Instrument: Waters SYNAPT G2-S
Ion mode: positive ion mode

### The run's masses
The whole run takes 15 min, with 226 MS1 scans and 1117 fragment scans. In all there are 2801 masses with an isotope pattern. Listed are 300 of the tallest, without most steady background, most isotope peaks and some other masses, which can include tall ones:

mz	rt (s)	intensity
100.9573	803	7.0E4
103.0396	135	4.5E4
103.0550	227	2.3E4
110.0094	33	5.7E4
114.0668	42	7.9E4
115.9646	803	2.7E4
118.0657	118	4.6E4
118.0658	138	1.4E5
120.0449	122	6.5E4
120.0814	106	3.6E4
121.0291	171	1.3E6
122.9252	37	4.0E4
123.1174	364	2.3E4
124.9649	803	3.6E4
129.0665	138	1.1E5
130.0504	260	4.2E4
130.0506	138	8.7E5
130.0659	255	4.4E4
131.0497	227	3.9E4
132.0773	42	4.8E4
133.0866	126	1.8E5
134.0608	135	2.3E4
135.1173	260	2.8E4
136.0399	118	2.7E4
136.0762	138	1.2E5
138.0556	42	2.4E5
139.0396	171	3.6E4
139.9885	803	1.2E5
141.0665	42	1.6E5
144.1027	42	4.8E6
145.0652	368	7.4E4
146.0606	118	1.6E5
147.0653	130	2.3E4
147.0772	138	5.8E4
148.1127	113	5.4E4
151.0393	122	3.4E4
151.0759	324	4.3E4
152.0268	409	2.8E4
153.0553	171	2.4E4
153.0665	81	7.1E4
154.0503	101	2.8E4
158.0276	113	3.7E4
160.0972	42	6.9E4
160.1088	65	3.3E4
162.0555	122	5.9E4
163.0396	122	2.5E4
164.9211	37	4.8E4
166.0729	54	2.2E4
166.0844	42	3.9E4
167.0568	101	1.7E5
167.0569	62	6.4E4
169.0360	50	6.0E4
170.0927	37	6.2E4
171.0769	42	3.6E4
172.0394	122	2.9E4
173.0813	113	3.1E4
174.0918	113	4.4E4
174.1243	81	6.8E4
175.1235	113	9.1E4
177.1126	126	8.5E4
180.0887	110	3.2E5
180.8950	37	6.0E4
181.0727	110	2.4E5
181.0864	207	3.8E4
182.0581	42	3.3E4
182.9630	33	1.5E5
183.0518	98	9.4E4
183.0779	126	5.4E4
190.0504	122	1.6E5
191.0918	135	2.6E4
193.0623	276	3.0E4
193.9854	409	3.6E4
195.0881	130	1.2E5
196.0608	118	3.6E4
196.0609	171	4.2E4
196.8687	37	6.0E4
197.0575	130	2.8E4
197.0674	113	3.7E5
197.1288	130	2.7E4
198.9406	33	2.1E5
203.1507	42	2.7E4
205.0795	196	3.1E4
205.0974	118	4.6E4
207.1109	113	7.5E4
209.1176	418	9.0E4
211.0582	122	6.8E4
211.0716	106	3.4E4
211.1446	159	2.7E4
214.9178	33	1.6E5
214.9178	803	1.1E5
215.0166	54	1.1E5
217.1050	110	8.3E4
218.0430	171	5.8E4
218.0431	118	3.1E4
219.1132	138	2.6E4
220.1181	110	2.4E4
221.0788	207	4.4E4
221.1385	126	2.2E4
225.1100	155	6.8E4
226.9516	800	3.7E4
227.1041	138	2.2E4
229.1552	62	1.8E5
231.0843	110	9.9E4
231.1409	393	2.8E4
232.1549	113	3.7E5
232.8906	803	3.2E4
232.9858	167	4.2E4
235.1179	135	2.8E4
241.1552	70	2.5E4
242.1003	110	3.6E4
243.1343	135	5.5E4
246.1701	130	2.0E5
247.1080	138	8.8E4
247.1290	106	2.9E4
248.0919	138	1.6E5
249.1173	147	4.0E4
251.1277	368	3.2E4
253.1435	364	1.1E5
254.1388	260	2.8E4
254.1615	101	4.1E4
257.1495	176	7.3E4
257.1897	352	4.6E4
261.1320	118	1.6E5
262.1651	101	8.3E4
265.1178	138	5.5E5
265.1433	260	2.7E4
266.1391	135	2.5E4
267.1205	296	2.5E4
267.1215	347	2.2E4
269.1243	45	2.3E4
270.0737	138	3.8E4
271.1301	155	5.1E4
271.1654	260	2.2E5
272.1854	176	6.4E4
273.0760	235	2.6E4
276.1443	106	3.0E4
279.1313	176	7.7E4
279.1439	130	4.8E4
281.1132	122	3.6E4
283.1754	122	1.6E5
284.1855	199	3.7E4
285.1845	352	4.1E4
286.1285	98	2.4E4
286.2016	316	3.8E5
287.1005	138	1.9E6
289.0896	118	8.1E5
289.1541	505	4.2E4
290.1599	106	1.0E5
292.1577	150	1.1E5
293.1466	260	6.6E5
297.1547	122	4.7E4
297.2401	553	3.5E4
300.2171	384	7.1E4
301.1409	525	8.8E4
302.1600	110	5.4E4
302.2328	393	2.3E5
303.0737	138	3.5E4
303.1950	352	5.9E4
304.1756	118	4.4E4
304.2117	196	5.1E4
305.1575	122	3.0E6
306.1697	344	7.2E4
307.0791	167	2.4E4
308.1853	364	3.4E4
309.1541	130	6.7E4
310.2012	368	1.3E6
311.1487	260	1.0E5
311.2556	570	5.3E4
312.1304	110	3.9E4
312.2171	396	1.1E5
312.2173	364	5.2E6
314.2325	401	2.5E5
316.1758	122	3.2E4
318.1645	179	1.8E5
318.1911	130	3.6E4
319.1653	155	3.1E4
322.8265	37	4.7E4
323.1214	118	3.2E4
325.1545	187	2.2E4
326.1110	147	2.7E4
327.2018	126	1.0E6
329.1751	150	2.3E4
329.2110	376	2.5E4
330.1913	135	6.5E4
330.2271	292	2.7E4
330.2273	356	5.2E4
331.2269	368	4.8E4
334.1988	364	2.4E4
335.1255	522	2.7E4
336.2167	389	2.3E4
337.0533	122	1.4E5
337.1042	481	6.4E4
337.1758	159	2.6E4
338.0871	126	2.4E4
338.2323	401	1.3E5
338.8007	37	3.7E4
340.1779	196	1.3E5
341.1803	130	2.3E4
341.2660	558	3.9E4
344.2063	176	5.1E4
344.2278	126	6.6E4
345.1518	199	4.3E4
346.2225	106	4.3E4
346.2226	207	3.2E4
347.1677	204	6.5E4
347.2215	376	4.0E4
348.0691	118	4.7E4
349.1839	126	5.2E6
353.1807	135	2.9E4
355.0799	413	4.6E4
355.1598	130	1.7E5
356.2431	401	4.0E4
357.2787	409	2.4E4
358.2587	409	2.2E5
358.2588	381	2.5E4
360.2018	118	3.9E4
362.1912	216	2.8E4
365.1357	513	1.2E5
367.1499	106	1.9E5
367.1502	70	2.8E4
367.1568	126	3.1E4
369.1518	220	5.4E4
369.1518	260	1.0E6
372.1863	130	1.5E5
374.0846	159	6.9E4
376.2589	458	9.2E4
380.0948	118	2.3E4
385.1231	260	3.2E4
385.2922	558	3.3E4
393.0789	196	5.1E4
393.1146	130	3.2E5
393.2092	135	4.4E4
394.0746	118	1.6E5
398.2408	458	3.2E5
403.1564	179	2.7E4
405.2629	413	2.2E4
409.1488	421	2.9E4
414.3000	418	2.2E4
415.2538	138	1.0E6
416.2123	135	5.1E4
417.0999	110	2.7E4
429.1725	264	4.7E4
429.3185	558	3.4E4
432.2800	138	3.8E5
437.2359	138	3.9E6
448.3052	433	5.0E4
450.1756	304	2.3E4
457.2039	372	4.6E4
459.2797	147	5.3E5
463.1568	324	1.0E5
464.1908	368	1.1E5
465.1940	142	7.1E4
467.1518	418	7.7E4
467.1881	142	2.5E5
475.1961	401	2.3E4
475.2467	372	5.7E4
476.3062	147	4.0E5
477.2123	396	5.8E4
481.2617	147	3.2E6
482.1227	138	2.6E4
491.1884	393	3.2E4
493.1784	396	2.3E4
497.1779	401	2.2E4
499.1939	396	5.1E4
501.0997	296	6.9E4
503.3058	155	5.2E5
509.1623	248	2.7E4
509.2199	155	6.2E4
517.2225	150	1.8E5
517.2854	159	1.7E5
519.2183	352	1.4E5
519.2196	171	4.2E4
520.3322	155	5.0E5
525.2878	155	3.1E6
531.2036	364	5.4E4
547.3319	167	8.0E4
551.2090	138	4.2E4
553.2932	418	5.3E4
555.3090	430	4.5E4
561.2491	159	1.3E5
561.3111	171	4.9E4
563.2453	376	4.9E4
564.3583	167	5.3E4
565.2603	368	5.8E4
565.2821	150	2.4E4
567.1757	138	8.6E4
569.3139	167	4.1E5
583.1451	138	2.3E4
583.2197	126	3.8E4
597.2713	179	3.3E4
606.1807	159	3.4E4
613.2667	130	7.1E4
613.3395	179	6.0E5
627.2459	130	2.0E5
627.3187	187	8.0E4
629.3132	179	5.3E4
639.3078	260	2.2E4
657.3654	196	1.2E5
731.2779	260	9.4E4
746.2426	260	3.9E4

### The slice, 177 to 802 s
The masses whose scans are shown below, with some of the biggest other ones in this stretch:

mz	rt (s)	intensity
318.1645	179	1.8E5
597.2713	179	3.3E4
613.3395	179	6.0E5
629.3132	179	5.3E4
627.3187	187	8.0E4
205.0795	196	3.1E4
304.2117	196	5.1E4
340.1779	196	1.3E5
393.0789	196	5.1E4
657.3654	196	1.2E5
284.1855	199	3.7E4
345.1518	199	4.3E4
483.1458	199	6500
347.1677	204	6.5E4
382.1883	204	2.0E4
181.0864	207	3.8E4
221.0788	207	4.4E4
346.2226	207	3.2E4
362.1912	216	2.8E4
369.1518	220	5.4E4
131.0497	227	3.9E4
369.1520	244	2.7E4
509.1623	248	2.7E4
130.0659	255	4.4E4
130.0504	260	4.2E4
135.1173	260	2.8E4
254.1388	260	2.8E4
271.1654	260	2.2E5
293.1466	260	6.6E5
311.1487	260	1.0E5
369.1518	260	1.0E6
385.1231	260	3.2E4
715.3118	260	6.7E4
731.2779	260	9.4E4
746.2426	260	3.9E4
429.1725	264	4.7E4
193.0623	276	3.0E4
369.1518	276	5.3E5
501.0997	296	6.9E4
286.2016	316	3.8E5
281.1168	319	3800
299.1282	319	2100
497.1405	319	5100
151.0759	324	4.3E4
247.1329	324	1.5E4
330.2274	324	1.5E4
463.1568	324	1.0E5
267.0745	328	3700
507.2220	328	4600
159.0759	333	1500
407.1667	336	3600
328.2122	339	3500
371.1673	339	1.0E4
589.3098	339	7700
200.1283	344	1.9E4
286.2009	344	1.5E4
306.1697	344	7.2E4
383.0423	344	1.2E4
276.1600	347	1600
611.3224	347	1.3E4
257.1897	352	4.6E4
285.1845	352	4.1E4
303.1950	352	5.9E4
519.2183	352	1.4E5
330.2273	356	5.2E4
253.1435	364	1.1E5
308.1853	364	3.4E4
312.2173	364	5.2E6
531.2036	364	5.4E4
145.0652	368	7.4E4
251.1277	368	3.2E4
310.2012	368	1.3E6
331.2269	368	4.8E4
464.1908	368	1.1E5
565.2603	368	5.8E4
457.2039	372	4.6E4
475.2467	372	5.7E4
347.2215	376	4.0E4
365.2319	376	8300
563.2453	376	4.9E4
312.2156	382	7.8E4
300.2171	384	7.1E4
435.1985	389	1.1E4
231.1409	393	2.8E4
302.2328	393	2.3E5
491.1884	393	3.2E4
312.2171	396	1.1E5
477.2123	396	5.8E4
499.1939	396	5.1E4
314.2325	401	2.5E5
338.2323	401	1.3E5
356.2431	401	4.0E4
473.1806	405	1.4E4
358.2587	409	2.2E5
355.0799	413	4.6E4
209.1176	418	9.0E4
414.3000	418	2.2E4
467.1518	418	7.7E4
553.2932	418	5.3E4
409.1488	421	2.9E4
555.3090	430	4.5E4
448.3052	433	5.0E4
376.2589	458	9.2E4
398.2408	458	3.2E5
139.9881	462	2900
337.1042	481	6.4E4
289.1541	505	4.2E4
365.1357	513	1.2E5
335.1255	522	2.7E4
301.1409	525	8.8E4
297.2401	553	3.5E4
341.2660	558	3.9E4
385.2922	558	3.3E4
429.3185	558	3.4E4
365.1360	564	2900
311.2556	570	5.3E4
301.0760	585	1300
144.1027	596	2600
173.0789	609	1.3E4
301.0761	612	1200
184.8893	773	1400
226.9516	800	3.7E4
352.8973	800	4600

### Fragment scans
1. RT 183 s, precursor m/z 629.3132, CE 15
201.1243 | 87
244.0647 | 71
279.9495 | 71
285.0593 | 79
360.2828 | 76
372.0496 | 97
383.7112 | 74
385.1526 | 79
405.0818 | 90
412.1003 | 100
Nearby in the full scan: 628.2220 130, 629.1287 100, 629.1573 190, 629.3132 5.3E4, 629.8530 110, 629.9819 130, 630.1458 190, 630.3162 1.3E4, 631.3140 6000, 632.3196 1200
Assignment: Ion formula C26H54KO14+; adduct and structure open. This ion alone may not settle the call.

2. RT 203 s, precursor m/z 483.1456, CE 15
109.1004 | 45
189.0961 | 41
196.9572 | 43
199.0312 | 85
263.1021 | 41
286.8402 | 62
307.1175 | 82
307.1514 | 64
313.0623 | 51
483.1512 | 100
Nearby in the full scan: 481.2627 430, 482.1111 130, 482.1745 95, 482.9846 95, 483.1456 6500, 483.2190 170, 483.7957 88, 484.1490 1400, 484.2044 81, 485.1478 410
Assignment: Best ion formula, uncertain: C20H28NaO12+. A better scan would help confirm this.

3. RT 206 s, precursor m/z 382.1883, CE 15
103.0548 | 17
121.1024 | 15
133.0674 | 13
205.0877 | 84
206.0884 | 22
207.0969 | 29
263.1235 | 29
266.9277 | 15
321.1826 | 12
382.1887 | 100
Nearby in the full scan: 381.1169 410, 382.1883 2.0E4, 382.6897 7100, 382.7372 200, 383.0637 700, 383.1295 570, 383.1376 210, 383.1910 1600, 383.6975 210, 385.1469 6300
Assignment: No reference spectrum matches. Formula: undetermined. By mass alone: 121.1024 C9H13+, 103.0548 C8H7+.

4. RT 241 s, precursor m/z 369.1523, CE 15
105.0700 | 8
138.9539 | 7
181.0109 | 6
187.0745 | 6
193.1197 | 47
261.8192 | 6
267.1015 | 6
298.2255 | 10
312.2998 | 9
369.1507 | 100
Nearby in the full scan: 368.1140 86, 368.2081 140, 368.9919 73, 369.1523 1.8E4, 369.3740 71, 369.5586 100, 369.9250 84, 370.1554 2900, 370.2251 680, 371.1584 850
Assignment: Best ion formula, uncertain: C16H26NaO8+. A better scan would help confirm this. (p = 0.76).
Assigned peaks: 105.0700 C8H9+; 181.0109 C6H6NaO5+ (C10H20O3 lost); 193.1197 C10H18NaO2+ (C6H8O6 lost); 369.1507 C16H26NaO8+ (precursor)

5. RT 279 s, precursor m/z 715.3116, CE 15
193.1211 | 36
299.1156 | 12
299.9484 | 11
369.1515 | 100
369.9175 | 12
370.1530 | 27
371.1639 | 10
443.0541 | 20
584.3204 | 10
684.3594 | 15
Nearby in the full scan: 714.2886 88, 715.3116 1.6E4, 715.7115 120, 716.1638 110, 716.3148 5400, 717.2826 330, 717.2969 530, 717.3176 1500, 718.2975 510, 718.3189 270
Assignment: Best ion formula, uncertain: C32H53NNaO13S+. What was isolated is the M+1 isotope of that ion. (p = 0.69)

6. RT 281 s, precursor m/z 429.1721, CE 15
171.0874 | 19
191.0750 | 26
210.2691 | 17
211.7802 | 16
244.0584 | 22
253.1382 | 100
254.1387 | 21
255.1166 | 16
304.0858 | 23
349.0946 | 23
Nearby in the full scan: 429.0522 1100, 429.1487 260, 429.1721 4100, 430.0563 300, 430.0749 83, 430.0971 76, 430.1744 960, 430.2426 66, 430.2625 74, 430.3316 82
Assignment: Ion formula C18H30NaO10+; adduct and structure open. A better scan would help confirm this. Some main peaks are unassigned, so the spectrum may be mixed.

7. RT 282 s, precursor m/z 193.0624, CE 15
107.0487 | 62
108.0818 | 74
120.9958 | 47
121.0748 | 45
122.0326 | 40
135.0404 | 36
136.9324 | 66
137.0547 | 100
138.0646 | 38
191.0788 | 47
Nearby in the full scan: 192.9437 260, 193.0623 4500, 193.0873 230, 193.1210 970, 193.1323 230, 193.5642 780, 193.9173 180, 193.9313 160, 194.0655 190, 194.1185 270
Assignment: Likely multiply charged ion. This ion alone may not settle the call. (p = 0.90)

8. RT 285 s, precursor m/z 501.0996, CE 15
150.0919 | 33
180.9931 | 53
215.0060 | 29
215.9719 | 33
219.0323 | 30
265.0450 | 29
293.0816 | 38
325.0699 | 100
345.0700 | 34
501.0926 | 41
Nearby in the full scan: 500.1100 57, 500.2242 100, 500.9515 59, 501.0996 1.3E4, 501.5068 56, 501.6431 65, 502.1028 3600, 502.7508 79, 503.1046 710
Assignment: Best ion formula, uncertain: C22H22NaO12+. A better scan would help confirm this.

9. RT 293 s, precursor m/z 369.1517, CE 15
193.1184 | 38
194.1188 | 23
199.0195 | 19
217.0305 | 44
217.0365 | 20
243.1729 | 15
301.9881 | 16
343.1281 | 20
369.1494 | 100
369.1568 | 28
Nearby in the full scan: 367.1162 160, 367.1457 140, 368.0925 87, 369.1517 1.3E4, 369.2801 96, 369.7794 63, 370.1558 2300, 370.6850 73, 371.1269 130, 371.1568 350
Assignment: Best ion formula, uncertain: C16H26NaO8+.

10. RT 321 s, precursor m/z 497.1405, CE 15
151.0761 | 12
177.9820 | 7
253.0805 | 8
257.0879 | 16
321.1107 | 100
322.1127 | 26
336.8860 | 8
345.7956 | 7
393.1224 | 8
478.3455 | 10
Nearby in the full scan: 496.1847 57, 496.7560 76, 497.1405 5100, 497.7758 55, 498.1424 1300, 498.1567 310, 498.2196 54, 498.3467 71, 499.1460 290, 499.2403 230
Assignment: Best ion formula, uncertain: C24H26NaO10+. A better scan would help confirm this. (p = 0.77).
Assigned peaks: 151.0761 C9H11O2+; 257.0879 C8H17O9+; 321.1107 C18H18NaO4+ (C6H8O6 lost)

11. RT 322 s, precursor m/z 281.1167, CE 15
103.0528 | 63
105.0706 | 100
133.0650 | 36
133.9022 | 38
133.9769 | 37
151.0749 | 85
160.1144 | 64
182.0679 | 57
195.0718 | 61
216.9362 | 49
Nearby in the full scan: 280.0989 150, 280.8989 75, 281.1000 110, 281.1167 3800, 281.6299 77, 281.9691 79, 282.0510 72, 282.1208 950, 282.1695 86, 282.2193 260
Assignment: Ion formula C18H17O3+; adduct and structure open. This ion alone may not settle the call. Some main peaks are unassigned, so the spectrum may be mixed.

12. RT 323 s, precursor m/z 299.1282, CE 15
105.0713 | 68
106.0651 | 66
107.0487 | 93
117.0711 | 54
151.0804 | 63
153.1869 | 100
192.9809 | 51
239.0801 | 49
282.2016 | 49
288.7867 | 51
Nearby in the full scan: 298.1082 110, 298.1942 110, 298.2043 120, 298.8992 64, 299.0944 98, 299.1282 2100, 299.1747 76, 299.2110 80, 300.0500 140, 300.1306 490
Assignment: Best ion formula, uncertain: C18H19O4+. Some main peaks are unassigned, so the spectrum may be mixed.

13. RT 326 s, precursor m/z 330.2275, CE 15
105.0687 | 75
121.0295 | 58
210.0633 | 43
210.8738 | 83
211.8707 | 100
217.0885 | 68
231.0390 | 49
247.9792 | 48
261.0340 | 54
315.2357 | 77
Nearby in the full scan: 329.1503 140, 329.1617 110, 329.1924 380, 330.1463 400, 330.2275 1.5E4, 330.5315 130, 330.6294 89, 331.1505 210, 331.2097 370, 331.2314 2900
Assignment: Best ion formula, uncertain: C17H32NO5+. A better scan would help confirm this. Some main peaks are unassigned, so the spectrum may be mixed.

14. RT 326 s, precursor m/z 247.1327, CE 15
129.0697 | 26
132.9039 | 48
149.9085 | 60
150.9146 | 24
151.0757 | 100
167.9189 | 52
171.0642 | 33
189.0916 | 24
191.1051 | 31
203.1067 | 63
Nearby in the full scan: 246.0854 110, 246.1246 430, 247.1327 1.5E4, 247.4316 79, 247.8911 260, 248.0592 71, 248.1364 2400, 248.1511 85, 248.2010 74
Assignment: Ion formula C15H19O3+; adduct and structure open.

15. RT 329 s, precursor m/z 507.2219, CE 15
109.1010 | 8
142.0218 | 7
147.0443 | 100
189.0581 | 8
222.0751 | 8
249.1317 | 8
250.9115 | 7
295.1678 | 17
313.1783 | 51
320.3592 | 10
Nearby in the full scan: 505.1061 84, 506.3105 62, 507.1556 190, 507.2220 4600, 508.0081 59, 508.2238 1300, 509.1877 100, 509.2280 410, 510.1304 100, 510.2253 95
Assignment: Best ion formula, uncertain: C26H35O10+. (p = 0.54).
Assigned peaks: 109.1010 C8H13+; 147.0443 C9H7O2+; 249.1317 C11H21O6+; 295.1678 C20H23O2+; 313.1783 C20H25O3+ (C6H10O7 lost)

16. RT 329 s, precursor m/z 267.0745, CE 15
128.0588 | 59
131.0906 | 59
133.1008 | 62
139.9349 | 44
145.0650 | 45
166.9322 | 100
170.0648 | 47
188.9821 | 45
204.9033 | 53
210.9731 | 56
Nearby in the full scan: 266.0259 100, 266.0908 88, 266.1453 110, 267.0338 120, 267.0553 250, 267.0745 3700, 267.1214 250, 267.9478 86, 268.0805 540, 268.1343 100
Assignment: Best ion formula, uncertain: C13H12N2NaO3+. A better scan would help confirm this. Some main peaks are unassigned, so the spectrum may be mixed.

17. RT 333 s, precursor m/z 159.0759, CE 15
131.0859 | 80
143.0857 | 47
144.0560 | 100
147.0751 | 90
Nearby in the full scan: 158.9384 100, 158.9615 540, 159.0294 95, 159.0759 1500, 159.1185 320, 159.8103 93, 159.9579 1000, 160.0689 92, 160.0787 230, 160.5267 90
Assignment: Best ion formula, uncertain: C6H11N2O3+. A better scan would help confirm this. Some main peaks are unassigned, so the spectrum may be mixed. The spectrum may be mixed.

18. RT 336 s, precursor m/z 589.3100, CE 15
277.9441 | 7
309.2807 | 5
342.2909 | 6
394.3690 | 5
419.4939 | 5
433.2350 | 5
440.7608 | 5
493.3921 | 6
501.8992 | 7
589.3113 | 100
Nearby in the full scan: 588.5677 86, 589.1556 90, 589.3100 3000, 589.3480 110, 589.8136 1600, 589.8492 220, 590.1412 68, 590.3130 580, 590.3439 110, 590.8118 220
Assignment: Likely multiply charged ion. This ion alone may not settle the call. (p = 0.90)

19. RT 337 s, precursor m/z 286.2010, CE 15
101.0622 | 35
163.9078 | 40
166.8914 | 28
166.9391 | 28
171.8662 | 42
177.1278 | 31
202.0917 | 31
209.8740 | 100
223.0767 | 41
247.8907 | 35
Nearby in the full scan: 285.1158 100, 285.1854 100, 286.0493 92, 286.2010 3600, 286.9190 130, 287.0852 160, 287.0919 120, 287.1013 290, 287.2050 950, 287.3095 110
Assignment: Best ion formula, uncertain: C15H28NO4+. A better scan would help confirm this. Some main peaks are unassigned, so the spectrum may be mixed.

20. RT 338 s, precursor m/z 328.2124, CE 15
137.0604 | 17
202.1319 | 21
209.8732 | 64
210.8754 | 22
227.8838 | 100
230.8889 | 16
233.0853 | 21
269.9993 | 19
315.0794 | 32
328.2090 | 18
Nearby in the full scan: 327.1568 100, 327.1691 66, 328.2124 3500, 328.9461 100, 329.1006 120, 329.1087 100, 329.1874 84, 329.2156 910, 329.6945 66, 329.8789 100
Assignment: Best ion formula, uncertain: C17H30NO5+. This ion alone may not settle the call. Some main peaks are unassigned, so the spectrum may be mixed.

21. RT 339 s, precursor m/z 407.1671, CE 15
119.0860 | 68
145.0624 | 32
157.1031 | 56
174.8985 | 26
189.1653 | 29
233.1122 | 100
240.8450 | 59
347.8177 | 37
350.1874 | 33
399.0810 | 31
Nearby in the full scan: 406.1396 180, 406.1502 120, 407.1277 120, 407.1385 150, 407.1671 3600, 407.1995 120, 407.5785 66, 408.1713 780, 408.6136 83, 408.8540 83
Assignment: Best ion formula, uncertain: C19H28NaO8+. This ion alone may not settle the call. Some main peaks are unassigned, so the spectrum may be mixed.

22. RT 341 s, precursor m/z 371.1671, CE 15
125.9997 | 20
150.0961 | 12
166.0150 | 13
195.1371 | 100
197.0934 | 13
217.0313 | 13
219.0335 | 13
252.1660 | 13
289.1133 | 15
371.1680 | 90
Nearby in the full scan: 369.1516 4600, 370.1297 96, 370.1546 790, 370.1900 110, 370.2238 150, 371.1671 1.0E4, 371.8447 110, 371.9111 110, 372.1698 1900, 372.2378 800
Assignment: Ion formula C16H28NaO8+; adduct and structure open. A better scan would help confirm this.

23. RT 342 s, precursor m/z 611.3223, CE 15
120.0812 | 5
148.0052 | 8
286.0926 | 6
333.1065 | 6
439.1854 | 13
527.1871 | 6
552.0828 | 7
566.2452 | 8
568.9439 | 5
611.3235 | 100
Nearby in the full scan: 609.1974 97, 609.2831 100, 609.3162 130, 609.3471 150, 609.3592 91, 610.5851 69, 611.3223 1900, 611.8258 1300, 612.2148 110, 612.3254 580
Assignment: Likely multiply charged ion. This ion alone may not settle the call. (p = 0.90) The spectrum may be mixed.

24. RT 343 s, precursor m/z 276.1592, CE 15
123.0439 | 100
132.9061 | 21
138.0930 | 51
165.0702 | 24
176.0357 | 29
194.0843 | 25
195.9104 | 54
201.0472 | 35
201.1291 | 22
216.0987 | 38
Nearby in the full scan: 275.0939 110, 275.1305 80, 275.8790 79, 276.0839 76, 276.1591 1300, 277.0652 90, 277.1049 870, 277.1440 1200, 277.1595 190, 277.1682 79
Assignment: Best ion formula, uncertain: C16H22NO3+. Some main peaks are unassigned, so the spectrum may be mixed. The spectrum may be mixed.

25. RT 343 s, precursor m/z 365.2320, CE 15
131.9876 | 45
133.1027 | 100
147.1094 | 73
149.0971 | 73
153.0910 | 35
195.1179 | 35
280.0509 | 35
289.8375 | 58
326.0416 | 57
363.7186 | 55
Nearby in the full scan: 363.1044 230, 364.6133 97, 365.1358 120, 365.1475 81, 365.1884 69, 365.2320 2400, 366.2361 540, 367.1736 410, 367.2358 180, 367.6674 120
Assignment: Best ion formula, uncertain: C21H33O5+. Some main peaks are unassigned, so the spectrum may be mixed.

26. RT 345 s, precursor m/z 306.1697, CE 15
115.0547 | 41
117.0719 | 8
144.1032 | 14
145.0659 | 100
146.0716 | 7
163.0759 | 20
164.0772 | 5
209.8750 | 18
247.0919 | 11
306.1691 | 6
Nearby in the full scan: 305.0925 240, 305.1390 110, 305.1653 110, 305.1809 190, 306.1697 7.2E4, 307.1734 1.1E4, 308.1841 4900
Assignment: Best ion formula, uncertain: C17H24NO4+. A better scan would help confirm this. (p = 0.81).
Assigned peaks: 115.0547 C9H7+ (C8H17NO4 lost); 144.1032 C7H14NO2+ (C10H10O2 lost); 145.0659 C10H9O+ (C7H15NO3 lost); 163.0759 C10H11O2+ (C7H13NO2 lost); 306.1691 C17H24NO4+ (precursor)

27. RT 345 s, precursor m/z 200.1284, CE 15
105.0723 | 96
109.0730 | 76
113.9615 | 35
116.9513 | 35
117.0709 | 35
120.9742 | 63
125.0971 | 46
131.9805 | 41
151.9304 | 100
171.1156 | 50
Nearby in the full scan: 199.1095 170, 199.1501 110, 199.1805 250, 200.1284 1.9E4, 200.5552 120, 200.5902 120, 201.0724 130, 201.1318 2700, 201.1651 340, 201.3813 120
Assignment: Best ion formula, uncertain: C10H18NO3+. A better scan would help confirm this. Some main peaks are unassigned, so the spectrum may be mixed.

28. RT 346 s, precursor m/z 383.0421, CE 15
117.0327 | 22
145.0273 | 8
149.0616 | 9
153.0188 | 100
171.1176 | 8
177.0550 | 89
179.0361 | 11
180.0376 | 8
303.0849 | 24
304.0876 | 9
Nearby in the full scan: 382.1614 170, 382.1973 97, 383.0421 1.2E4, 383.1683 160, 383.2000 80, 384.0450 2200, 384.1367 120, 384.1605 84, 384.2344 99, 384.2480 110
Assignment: [M+H]+ of C16H14O9S; a weak lead is COc1cc(C2CC(=O)c3c(O)cc(OS(=O)(=O)O)cc3O2)ccc1O or something close to it. (p = 0.51).
Candidates for C16H14O9S [M+H]+, with the chance of each: 0.26 COc1cc(C2CC(=O)c3c(O)cc(OS(=O)(=O)O)cc3O2)ccc1O; 0.15 Hesperetin 7-sulfate, COc1ccc(C2CC(=O)c3c(O)cc(OS(=O)(=O)O)cc3O2)cc1O; 0.10 hesperetin 3'-O-sulfate, COc1ccc(C2CC(=O)c3c(O)cc(O)cc3O2)cc1OS(=O)(=O)O; 0.03 Hesperetin 5-sulfate, COc1ccc(C2CC(=O)c3c(cc(O)cc3OS(=O)(=O)O)O2)cc1O; 0.46 not listed
Assigned peaks: 117.0327 C8H5O+; 145.0273 C9H5O2+; 153.0188 C7H5O4+; 171.1176 C13H15+; 177.0550 C10H9O3+; 303.0849 C16H15O6+ (SO3 lost)

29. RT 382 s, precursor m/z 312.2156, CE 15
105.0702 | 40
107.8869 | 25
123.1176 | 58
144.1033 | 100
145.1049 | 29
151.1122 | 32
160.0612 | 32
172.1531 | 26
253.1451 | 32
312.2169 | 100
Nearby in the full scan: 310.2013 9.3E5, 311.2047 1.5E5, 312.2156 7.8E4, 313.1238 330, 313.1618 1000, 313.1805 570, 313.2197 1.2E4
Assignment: Best ion formula, uncertain: C17H30NO4+.

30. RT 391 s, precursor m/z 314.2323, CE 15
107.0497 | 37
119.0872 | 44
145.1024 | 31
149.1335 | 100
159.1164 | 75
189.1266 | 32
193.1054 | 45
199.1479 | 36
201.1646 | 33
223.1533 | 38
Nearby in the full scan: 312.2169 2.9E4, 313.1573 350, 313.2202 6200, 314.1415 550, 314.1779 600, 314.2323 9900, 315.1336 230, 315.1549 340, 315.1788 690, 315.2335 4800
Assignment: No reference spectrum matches. Formula: undetermined. By mass alone: 149.1335 C11H17+.

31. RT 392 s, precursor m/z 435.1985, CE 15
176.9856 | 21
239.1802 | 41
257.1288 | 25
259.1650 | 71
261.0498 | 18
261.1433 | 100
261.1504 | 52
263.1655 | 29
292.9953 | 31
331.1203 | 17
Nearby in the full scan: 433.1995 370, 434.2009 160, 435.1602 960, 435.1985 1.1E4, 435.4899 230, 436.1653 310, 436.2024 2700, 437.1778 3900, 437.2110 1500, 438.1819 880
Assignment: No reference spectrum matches. Formula: undetermined. Losses from the precursor: C6H8O6 to 259.1650.

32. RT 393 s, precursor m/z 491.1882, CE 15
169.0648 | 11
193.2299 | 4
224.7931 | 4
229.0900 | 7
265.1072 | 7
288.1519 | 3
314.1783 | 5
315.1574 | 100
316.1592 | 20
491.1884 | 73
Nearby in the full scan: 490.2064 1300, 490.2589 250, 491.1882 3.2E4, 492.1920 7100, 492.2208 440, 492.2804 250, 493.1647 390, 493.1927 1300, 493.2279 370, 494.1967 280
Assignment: C23H32NaO10+; most likely C23H32O10 as [M+Na]+. No structure assigned. (p = 0.80).
Assigned peaks: 169.0648 C12H9O+; 229.0900 C7H17O8+; 315.1574 C17H24NaO4+ (C6H8O6 lost); 491.1884 C23H32NaO10+ (precursor)

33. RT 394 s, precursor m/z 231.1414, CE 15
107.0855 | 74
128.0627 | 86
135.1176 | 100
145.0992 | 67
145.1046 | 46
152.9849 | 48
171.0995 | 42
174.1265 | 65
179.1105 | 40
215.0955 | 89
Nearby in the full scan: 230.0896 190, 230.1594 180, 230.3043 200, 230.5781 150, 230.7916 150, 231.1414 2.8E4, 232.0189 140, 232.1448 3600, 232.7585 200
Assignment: Best ion formula, uncertain: C12H23O2S+. This spectrum alone may not be enough to confirm it. Some main peaks are unassigned, so the spectrum may be mixed.

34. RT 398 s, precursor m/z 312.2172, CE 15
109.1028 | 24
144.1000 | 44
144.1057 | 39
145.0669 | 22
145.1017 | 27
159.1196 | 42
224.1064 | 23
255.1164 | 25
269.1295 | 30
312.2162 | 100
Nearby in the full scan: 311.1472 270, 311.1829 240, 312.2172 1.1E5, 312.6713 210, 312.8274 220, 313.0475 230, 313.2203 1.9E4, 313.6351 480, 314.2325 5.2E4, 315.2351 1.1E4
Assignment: Best ion formula, uncertain: C17H30NO4+. A better scan would help confirm this. Some main peaks are unassigned, so the spectrum may be mixed.

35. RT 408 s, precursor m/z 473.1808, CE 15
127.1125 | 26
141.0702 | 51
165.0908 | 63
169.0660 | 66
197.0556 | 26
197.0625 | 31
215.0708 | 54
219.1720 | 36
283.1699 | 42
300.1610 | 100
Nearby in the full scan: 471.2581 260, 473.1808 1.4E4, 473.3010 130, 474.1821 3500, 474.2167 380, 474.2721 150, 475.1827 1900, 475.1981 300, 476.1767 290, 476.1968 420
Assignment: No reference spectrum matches. Formula: undetermined. By mass alone: 141.0702 C11H9+.

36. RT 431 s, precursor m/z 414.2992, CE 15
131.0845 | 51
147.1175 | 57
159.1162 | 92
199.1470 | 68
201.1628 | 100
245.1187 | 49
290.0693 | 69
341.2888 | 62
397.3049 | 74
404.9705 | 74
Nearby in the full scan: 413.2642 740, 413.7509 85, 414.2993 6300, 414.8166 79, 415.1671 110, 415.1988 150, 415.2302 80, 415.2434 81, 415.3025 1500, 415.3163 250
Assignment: Ion formula C26H40NO3+; adduct and structure open. A better scan would help confirm this. Some main peaks are unassigned, so the spectrum may be mixed.

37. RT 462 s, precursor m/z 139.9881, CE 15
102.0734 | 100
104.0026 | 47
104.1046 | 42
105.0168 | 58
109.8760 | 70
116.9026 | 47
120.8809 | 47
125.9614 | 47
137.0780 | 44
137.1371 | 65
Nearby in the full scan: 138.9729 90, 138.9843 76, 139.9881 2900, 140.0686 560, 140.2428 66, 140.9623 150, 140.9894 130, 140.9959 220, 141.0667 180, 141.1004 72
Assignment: Likely inorganic or metal-containing ion. A better scan would help confirm this. (p = 0.78)

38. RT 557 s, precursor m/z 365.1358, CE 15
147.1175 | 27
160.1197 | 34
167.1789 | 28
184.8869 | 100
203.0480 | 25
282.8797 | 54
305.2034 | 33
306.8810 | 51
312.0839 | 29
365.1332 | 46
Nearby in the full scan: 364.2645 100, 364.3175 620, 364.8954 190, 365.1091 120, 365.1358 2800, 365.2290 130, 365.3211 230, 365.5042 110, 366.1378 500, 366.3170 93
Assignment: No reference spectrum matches. Formula: undetermined. By mass alone: 167.1789 C12H23+, 147.1175 C11H15+.

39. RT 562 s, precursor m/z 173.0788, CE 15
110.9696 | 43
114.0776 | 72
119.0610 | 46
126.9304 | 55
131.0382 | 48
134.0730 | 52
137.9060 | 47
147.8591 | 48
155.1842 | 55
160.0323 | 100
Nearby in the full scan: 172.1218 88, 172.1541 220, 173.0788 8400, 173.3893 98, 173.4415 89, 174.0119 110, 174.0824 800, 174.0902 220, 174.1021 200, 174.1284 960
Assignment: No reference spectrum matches. Formula: undetermined.

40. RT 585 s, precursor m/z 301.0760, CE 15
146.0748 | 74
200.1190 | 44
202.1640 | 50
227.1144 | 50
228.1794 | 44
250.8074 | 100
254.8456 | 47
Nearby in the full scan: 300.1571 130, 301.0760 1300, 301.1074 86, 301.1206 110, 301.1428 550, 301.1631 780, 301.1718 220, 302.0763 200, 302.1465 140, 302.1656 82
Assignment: Best ion formula, uncertain: C14H13N4O2S+. Some main peaks are unassigned, so the spectrum may be mixed. The spectrum may be mixed.

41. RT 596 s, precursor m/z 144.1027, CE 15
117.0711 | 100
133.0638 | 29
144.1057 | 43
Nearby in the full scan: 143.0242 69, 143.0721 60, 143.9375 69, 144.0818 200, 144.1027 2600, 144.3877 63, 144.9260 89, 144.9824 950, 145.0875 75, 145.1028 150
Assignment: Best ion formula, uncertain: C7H14NO2+. A better scan would help confirm this. Some main peaks are unassigned, so the spectrum may be mixed.

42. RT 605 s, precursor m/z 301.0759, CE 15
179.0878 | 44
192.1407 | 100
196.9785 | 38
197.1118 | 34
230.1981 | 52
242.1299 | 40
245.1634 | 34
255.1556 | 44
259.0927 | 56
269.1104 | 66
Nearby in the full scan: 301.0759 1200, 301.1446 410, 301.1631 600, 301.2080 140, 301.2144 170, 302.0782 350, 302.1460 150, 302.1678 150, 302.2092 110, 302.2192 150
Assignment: Best ion formula, uncertain: C18H15NaOP+. This ion alone may not settle the call. Some main peaks are unassigned, so the spectrum may be mixed. The spectrum may be mixed.

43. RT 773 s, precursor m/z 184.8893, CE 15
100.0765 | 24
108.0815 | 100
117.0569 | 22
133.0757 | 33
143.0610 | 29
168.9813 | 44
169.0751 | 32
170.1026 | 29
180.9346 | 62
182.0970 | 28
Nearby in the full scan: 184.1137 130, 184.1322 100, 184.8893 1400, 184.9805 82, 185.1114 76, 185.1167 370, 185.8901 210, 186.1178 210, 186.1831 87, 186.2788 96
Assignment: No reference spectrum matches. Formula: undetermined.

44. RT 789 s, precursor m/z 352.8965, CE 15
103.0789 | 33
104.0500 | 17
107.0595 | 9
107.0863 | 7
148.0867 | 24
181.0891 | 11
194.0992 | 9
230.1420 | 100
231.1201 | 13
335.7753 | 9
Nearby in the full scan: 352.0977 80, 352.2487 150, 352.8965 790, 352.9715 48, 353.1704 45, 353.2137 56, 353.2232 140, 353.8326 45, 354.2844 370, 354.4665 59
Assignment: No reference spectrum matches. Formula: undetermined. By mass alone: 107.0863 C8H11+, 104.0500 C7H6N+. The spectrum may be mixed.

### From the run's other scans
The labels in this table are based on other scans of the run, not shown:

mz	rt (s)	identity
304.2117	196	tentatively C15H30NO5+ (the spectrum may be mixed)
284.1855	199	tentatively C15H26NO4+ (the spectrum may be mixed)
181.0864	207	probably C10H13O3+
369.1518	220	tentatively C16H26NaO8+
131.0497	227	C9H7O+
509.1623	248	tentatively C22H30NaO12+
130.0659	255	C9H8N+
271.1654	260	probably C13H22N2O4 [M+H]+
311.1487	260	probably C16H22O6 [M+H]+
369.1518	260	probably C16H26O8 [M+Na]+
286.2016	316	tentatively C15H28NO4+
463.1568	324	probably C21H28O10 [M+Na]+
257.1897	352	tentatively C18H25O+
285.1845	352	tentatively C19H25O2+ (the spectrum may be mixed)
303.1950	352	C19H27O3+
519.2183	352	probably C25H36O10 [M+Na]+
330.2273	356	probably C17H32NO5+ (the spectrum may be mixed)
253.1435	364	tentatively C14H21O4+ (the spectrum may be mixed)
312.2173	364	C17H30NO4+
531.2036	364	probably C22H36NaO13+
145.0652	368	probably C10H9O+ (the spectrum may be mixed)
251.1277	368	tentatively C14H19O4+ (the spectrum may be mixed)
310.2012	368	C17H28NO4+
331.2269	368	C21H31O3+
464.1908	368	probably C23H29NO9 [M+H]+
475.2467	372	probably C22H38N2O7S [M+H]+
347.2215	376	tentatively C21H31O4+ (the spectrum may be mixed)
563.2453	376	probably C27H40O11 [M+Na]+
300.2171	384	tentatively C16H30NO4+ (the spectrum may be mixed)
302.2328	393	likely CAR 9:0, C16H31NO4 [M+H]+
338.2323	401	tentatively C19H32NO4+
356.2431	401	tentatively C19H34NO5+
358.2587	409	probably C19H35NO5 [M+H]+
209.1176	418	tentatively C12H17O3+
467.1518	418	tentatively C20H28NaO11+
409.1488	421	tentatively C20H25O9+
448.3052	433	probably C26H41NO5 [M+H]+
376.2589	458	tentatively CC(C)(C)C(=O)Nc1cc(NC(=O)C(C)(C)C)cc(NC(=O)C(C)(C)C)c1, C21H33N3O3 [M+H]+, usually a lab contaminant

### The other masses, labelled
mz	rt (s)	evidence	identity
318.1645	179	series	probably a PEG-type polymer or detergent, in a series with steps of C2H4O
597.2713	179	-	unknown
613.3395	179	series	probably a PEG-type polymer or detergent, in a series with steps of C2H4O
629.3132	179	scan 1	probably C26H54KO14+
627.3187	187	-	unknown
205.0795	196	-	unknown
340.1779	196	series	probably a PEG-type polymer or detergent, in a series with steps of C2H4O
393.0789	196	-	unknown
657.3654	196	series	probably a PEG-type polymer or detergent, in a series with steps of C2H4O
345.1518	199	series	probably a PEG-type polymer or detergent, in a series with steps of C2H4O
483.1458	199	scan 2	tentatively C20H28NaO12+
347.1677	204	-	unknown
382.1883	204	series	probably a PEG-type polymer or detergent, in a series with steps of C2H4O
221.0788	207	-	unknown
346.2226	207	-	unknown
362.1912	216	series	probably a PEG-type polymer or detergent, in a series with steps of C2H4O
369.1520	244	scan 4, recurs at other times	tentatively C16H26NaO8+ (perhaps background, or a peak's tail)
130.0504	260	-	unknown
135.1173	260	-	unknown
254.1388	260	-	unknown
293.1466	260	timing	probably [M+Na]+ of the molecule that gives 271.1654 (C13H22N2O4)
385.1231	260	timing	probably [M+K]+ of the molecule that gives 369.1518 (C16H26O8)
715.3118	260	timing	probably [2M+Na]+ of the molecule that gives 369.1518 (C16H26O8)
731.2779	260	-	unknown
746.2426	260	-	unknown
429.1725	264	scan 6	probably C18H30NaO10+ (the spectrum may be mixed)
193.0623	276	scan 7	probably a multiply charged ion
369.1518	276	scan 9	tentatively C16H26NaO8+
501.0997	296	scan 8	tentatively C22H22NaO12+
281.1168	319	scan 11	probably C18H17O3+ (the spectrum may be mixed)
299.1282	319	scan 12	tentatively C18H19O4+ (the spectrum may be mixed)
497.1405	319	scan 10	tentatively C24H26NaO10+
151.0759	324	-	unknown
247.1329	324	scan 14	probably C15H19O3+
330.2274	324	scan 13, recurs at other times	tentatively C17H32NO5+ (the spectrum may be mixed) (perhaps background, or a peak's tail)
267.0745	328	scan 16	tentatively C13H12N2NaO3+ (the spectrum may be mixed)
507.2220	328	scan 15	tentatively C26H35O10+
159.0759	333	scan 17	tentatively C6H11N2O3+ (the spectrum may be mixed)
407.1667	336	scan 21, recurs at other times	tentatively C19H28NaO8+ (the spectrum may be mixed) (perhaps background, or a peak's tail)
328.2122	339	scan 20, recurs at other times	tentatively C17H30NO5+ (the spectrum may be mixed) (perhaps background, or a peak's tail)
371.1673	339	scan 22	probably C16H28NaO8+
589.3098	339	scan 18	probably a multiply charged ion, in a PEG-type series, so probably a contaminant
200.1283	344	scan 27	tentatively C10H18NO3+ (the spectrum may be mixed)
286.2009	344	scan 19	tentatively C15H28NO4+ (the spectrum may be mixed)
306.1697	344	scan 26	tentatively C17H24NO4+
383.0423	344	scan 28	tentatively COc1cc(C2CC(=O)c3c(O)cc(OS(=O)(=O)O)cc3O2)ccc1O or an isomer, C16H14O9S [M+H]+
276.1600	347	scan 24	tentatively C16H22NO3+ (the spectrum may be mixed)
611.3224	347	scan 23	probably a multiply charged ion, in a PEG-type series, so probably a contaminant
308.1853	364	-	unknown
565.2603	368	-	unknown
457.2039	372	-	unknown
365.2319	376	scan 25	tentatively C21H33O5+ (the spectrum may be mixed)
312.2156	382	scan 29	tentatively C17H30NO4+
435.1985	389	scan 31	unknown
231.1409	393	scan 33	tentatively C12H23O2S+ (the spectrum may be mixed)
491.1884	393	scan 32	probably C23H32O10 [M+Na]+
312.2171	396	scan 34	tentatively C17H30NO4+ (the spectrum may be mixed)
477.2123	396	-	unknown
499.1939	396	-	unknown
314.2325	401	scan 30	unknown
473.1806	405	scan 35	unknown
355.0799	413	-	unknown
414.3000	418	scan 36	probably C26H40NO3+ (the spectrum may be mixed)
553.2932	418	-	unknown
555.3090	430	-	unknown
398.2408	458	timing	probably [M+Na]+ of the molecule that gives 376.2589 (C21H33N3O3), usually a lab contaminant
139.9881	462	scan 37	probably an inorganic or metal-containing ion
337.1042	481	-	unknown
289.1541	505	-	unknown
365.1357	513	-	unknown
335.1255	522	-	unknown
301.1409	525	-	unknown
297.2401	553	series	probably a PEG-type polymer or detergent, in a series with steps of C2H4O
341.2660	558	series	probably a PEG-type polymer or detergent, in a series with steps of C2H4O
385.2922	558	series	probably a PEG-type polymer or detergent, in a series with steps of C2H4O
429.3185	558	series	probably a PEG-type polymer or detergent, in a series with steps of C2H4O
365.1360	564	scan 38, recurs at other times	unknown (perhaps background, or a peak's tail)
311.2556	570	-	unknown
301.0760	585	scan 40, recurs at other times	tentatively C14H13N4O2S+ (the spectrum may be mixed) (perhaps background, or a peak's tail)
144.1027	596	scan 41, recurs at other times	tentatively C7H14NO2+ (the spectrum may be mixed) (perhaps background, or a peak's tail)
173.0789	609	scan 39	unknown
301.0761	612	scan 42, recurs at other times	tentatively C18H15NaOP+ (the spectrum may be mixed) (perhaps background, or a peak's tail)
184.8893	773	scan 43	unknown
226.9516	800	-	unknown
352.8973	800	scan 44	unknown

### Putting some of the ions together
- At 260 s, 3 masses probably come from one molecule, C16H26O8: 369.1518 [M+Na]+, 385.1231 [M+K]+ and 715.3118 [2M+Na]+.
- At 260 s, 2 masses probably come from one molecule, C13H22N2O4: 271.1654 [M+H]+ and 293.1466 [M+Na]+.
- At 458 s, 2 masses probably come from one molecule, tentatively CC(C)(C)C(=O)Nc1cc(NC(=O)C(C)(C)C)cc(NC(=O)C(C)(C)C)c1 (C21H33N3O3), usually a lab contaminant: 376.2589 [M+H]+ and 398.2408 [M+Na]+.